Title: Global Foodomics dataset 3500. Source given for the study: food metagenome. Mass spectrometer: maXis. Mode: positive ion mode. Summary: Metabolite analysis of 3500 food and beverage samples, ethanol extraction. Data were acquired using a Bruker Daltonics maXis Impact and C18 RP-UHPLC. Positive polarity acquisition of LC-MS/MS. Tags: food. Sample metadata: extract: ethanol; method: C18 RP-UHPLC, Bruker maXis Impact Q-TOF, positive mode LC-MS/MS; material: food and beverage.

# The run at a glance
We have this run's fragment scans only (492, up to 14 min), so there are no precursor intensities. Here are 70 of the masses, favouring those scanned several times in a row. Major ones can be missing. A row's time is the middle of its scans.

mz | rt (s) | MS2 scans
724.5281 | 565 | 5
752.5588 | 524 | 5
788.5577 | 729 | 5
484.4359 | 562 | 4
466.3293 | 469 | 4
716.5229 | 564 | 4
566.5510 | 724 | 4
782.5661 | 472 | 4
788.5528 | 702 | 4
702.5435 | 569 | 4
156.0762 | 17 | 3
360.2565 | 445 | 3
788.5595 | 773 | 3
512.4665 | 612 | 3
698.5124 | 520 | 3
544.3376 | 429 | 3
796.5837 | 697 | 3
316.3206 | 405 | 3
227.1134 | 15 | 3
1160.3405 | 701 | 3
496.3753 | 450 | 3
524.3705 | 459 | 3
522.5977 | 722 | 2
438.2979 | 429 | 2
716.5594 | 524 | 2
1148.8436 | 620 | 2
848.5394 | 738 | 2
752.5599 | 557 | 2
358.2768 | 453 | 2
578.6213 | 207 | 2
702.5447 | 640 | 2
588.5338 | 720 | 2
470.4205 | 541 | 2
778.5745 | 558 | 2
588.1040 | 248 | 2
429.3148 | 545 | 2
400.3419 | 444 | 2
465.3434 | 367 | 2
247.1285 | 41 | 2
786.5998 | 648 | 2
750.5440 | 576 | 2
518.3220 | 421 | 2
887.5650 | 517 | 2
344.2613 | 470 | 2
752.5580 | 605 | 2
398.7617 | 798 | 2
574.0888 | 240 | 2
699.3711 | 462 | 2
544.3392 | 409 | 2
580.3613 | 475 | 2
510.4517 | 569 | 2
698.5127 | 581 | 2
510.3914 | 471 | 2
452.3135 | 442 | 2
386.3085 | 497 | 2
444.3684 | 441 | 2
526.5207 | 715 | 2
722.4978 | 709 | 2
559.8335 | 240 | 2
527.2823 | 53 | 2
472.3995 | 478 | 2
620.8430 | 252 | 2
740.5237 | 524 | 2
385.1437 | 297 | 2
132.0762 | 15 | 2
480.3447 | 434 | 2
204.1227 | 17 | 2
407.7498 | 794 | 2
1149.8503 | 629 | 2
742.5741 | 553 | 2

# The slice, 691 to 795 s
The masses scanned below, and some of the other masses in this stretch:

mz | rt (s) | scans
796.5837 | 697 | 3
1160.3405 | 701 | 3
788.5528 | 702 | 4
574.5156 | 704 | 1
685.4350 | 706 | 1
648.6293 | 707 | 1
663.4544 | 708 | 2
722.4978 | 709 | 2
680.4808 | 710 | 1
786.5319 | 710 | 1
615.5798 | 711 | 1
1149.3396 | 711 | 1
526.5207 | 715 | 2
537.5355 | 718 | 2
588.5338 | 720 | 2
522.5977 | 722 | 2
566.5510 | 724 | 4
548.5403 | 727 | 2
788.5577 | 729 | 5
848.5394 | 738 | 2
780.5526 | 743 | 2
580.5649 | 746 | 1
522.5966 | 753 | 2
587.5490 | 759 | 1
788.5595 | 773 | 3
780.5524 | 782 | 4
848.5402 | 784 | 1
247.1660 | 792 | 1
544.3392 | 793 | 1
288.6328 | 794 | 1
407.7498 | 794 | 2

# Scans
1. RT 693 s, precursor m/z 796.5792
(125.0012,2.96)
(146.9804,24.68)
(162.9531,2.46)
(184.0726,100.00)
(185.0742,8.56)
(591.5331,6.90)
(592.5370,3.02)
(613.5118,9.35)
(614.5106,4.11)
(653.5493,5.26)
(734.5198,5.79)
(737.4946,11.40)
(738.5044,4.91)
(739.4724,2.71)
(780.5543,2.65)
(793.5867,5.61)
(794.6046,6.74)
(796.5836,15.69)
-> Ion formula probably C45H83NO8P+.
Annotated peaks: 591.5331 C38H71O4+ | 614.5106 C39H68NO4+ | 738.5044 C41H73NO8P+ | 796.5836 C45H83NO8P+ precursor

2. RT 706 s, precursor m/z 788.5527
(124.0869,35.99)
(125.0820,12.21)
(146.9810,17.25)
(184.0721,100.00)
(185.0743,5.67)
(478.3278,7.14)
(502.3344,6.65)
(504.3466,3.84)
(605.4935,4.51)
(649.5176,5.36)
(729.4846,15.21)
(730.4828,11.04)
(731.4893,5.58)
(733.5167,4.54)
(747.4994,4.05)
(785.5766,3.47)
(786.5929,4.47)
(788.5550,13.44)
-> Composition C44H80NNaO7P+; not identified further. Likely class: Glycerophospholipids. Another ion of the same compound would help confirm this.
Annotated peaks: 146.9810 C2H5NaO4P+ | 605.4935 C41H65O3+ | 733.5167 C43H74O7P+ | 788.5550 C44H80NNaO7P+ precursor

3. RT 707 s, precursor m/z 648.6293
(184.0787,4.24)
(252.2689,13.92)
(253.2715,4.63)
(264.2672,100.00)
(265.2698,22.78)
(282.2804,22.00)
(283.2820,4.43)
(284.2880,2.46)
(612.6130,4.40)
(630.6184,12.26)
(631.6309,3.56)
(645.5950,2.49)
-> Fragments are those of a ceramide. Mass fits Cer 18:1;O2/24:1, C42H81NO3, as [M+H]+.
Annotated peaks: 252.2689 C17H34N+ | 264.2672 C18H34N+ | 630.6184 C42H80NO2+

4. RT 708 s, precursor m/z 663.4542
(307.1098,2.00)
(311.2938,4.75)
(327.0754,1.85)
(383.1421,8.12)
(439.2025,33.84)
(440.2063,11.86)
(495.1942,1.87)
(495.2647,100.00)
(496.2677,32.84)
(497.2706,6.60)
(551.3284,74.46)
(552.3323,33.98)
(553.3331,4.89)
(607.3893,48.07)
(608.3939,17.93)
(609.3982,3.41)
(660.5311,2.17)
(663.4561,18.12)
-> Putatively Tris(2,4-di-tert-butylphenyl)phosphate (C42H63O4P, [M+H]+): CC(C)(C)c1ccc(OP(=O)(Oc2ccc(C(C)(C)C)cc2C(C)(C)C)Oc2ccc(C(C)(C)C)cc2C(C)(C)C)c(C(C)(C)C)c1 No standard was run, so an isomer is possible.
Annotated peaks: 327.0754 C18H16O4P+ | 439.2025 C26H32O4P+ | 495.2647 C30H40O4P+ | 551.3284 C34H48O4P+ | 607.3893 C38H56O4P+ | 663.4561 C42H64O4P+ precursor

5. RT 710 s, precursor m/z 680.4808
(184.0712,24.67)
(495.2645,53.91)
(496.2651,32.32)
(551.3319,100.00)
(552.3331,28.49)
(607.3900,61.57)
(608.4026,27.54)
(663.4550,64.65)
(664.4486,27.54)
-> Elutes with scan 4, and the two masses fit one molecule, C42H63O4P, as [M+H]+ there and [M+NH4]+ here. That would make the ion C42H67NO4P+.

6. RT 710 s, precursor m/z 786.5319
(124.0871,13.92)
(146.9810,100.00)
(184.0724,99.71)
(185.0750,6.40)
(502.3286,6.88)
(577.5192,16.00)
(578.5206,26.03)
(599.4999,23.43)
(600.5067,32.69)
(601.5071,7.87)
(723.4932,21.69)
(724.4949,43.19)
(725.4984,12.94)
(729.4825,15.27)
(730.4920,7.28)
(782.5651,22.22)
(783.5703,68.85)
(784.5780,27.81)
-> Ion formula probably C42H77NO10P+. A better scan would help confirm this.

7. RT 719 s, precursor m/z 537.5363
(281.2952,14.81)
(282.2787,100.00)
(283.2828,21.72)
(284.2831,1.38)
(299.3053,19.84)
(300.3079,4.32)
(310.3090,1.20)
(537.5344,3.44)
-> [M+H]+ of C34H68N2O2; a weak lead is N-[2-(hexadecanoylamino)ethyl]hexadecanamide, CCCCCCCCCCCCCCCC(=O)NCCNC(=O)CCCCCCCCCCCCCCC or something close to it.
Annotated peaks: 281.2952 C18H37N2+ | 282.2787 C18H36NO+ | 299.3053 C18H39N2O+ | 537.5344 C34H69N2O2+ precursor

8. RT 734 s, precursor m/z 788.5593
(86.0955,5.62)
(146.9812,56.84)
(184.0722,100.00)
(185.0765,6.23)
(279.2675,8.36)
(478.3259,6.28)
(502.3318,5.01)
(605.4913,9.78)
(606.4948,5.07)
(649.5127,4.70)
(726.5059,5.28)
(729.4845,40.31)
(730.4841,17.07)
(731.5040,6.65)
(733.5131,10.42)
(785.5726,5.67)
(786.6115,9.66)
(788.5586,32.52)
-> Ion formula probably C44H80NNaO7P+. Likely class: Glycerophospholipids.
Annotated peaks: 86.0955 C5H12N+ | 146.9812 C2H5NaO4P+ | 279.2675 C19H35O+ | 606.4948 C35H70NNaO3P+ | 729.4845 C41H71NaO7P+ | 788.5586 C44H80NNaO7P+ precursor

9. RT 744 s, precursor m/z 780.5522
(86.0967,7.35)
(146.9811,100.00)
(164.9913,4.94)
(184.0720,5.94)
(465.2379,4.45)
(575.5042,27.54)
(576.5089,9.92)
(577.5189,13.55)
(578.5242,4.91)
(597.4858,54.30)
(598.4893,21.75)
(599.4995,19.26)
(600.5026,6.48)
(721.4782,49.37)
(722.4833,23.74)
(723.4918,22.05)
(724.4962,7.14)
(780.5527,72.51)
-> A weak lead: PC 34:2, C42H80NO8P, [M+Na]+.
Annotated peaks: 86.0967 C5H12N+ | 146.9811 C2H5NaO4P+ | 164.9913 C2H7NaO5P+ | 465.2379 C23H39NaO6P+ | 577.5189 C37H69O4+ | 721.4782 C39H71NaO8P+ | 723.4918 C39H73NaO8P+ | 780.5527 C42H80NNaO8P+ precursor

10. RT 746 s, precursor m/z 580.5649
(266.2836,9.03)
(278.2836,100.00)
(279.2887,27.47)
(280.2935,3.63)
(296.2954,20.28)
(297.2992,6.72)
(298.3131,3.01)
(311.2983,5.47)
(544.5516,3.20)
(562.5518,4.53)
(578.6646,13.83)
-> Probably Cer 37:1;O2, C37H73NO3, as [M+H]+. A better scan would help confirm this.
Annotated peaks: 266.2836 C18H36N+ | 278.2836 C19H36N+ | 562.5518 C37H72NO2+

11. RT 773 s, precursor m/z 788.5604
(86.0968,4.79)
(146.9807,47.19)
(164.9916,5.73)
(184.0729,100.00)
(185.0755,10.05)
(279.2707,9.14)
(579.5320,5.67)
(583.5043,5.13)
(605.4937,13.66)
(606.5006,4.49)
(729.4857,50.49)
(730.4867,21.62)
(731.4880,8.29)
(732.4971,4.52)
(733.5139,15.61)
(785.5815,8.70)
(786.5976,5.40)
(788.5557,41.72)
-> Ion formula probably C44H80NNaO7P+. Likely class: Glycerophospholipids.
Annotated peaks: 86.0968 C5H12N+ | 146.9807 C2H5NaO4P+ | 164.9916 C2H7NaO5P+ | 605.4937 C41H65O3+ | 788.5557 C44H80NNaO7P+ precursor

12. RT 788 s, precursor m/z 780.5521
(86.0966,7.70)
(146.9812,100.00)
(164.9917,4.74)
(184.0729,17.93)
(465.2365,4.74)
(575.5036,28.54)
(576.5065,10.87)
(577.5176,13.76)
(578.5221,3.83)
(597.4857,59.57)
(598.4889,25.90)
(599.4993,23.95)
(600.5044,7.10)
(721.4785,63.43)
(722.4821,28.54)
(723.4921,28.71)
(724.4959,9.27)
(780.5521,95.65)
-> A weak lead: PC 34:2, C42H80NO8P, [M+Na]+.
Annotated peaks: 86.0966 C5H12N+ | 146.9812 C2H5NaO4P+ | 164.9917 C2H7NaO5P+ | 465.2365 C23H39NaO6P+ | 575.5036 C37H67O4+ | 721.4785 C39H71NaO8P+ | 723.4921 C39H73NaO8P+ | 780.5521 C42H80NNaO8P+ precursor

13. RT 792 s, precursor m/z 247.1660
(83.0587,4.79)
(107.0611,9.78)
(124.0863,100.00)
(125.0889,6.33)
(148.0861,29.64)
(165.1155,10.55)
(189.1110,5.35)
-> Ion formula probably C12H19N6+.
Annotated peaks: 124.0863 C6H10N3+ | 148.0861 C8H10N3+

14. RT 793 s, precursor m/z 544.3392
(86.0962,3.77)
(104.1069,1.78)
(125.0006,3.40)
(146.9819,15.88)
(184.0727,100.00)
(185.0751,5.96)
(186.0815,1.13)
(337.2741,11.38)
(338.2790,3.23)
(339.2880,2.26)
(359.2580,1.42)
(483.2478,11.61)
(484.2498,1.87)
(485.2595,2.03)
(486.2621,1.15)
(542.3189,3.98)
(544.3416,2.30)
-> Probably LPC 20:4, C28H50NO7P, as [M+H]+.
Annotated peaks: 337.2741 C21H37O3+ | 544.3416 C28H51NO7P+ precursor

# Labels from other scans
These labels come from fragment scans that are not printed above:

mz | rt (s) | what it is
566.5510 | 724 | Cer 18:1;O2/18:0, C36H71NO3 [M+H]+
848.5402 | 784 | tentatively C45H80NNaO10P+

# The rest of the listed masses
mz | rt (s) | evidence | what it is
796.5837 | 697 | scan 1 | tentatively C45H83NO8P+
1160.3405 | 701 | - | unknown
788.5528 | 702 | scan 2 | probably C44H80NNaO7P+
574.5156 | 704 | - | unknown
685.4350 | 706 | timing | probably [M+Na]+ of the molecule that gives 663.4544 (putatively Tris(2,4-di-tert-butylphenyl)phosphate), usually a lab contaminant
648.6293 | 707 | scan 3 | Cer 18:1;O2/24:1, C42H81NO3 [M+H]+
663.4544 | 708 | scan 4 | putatively Tris(2,4-di-tert-butylphenyl)phosphate, C42H63O4P [M+H]+, usually a lab contaminant
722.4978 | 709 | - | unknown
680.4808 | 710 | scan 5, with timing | probably [M+NH4]+ of the molecule that gives 663.4544 (putatively Tris(2,4-di-tert-butylphenyl)phosphate), usually a lab contaminant
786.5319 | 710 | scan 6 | tentatively C42H77NO10P+
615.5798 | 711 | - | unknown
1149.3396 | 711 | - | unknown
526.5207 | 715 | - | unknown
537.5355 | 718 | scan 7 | tentatively N-[2-(hexadecanoylamino)ethyl]hexadecanamide or an isomer, C34H68N2O2 [M+H]+, usually a lab contaminant
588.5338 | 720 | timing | probably [M+Na]+ of the molecule that gives 566.5510 (Cer 18:1;O2/18:0)
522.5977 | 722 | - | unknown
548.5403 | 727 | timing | probably [M+H-H2O]+ of the molecule that gives 566.5510 (Cer 18:1;O2/18:0)
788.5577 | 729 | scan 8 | tentatively C44H80NNaO7P+
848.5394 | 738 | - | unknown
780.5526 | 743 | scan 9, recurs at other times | tentatively PC 34:2, C42H80NO8P [M+Na]+ (perhaps background, or a peak's tail)
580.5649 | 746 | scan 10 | likely Cer 37:1;O2, C37H73NO3 [M+H]+
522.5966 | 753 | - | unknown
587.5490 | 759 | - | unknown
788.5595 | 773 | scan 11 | tentatively C44H80NNaO7P+
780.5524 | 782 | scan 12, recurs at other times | tentatively PC 34:2, C42H80NO8P [M+Na]+ (perhaps background, or a peak's tail)
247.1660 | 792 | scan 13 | tentatively C12H19N6+
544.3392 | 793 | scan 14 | likely LPC 20:4, C28H50NO7P [M+H]+
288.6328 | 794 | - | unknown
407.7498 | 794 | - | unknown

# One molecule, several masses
- At 708 s, 3 masses probably come from one molecule, putatively Tris(2,4-di-tert-butylphenyl)phosphate (C42H63O4P), usually a lab contaminant: 663.4544 [M+H]+, 685.4350 [M+Na]+ and 680.4808 [M+NH4]+.
- At 724 s, 3 masses probably come from one molecule, Cer 18:1;O2/18:0 (C36H71NO3): 566.5510 [M+H]+, 588.5338 [M+Na]+ and 548.5403 [M+H-H2O]+.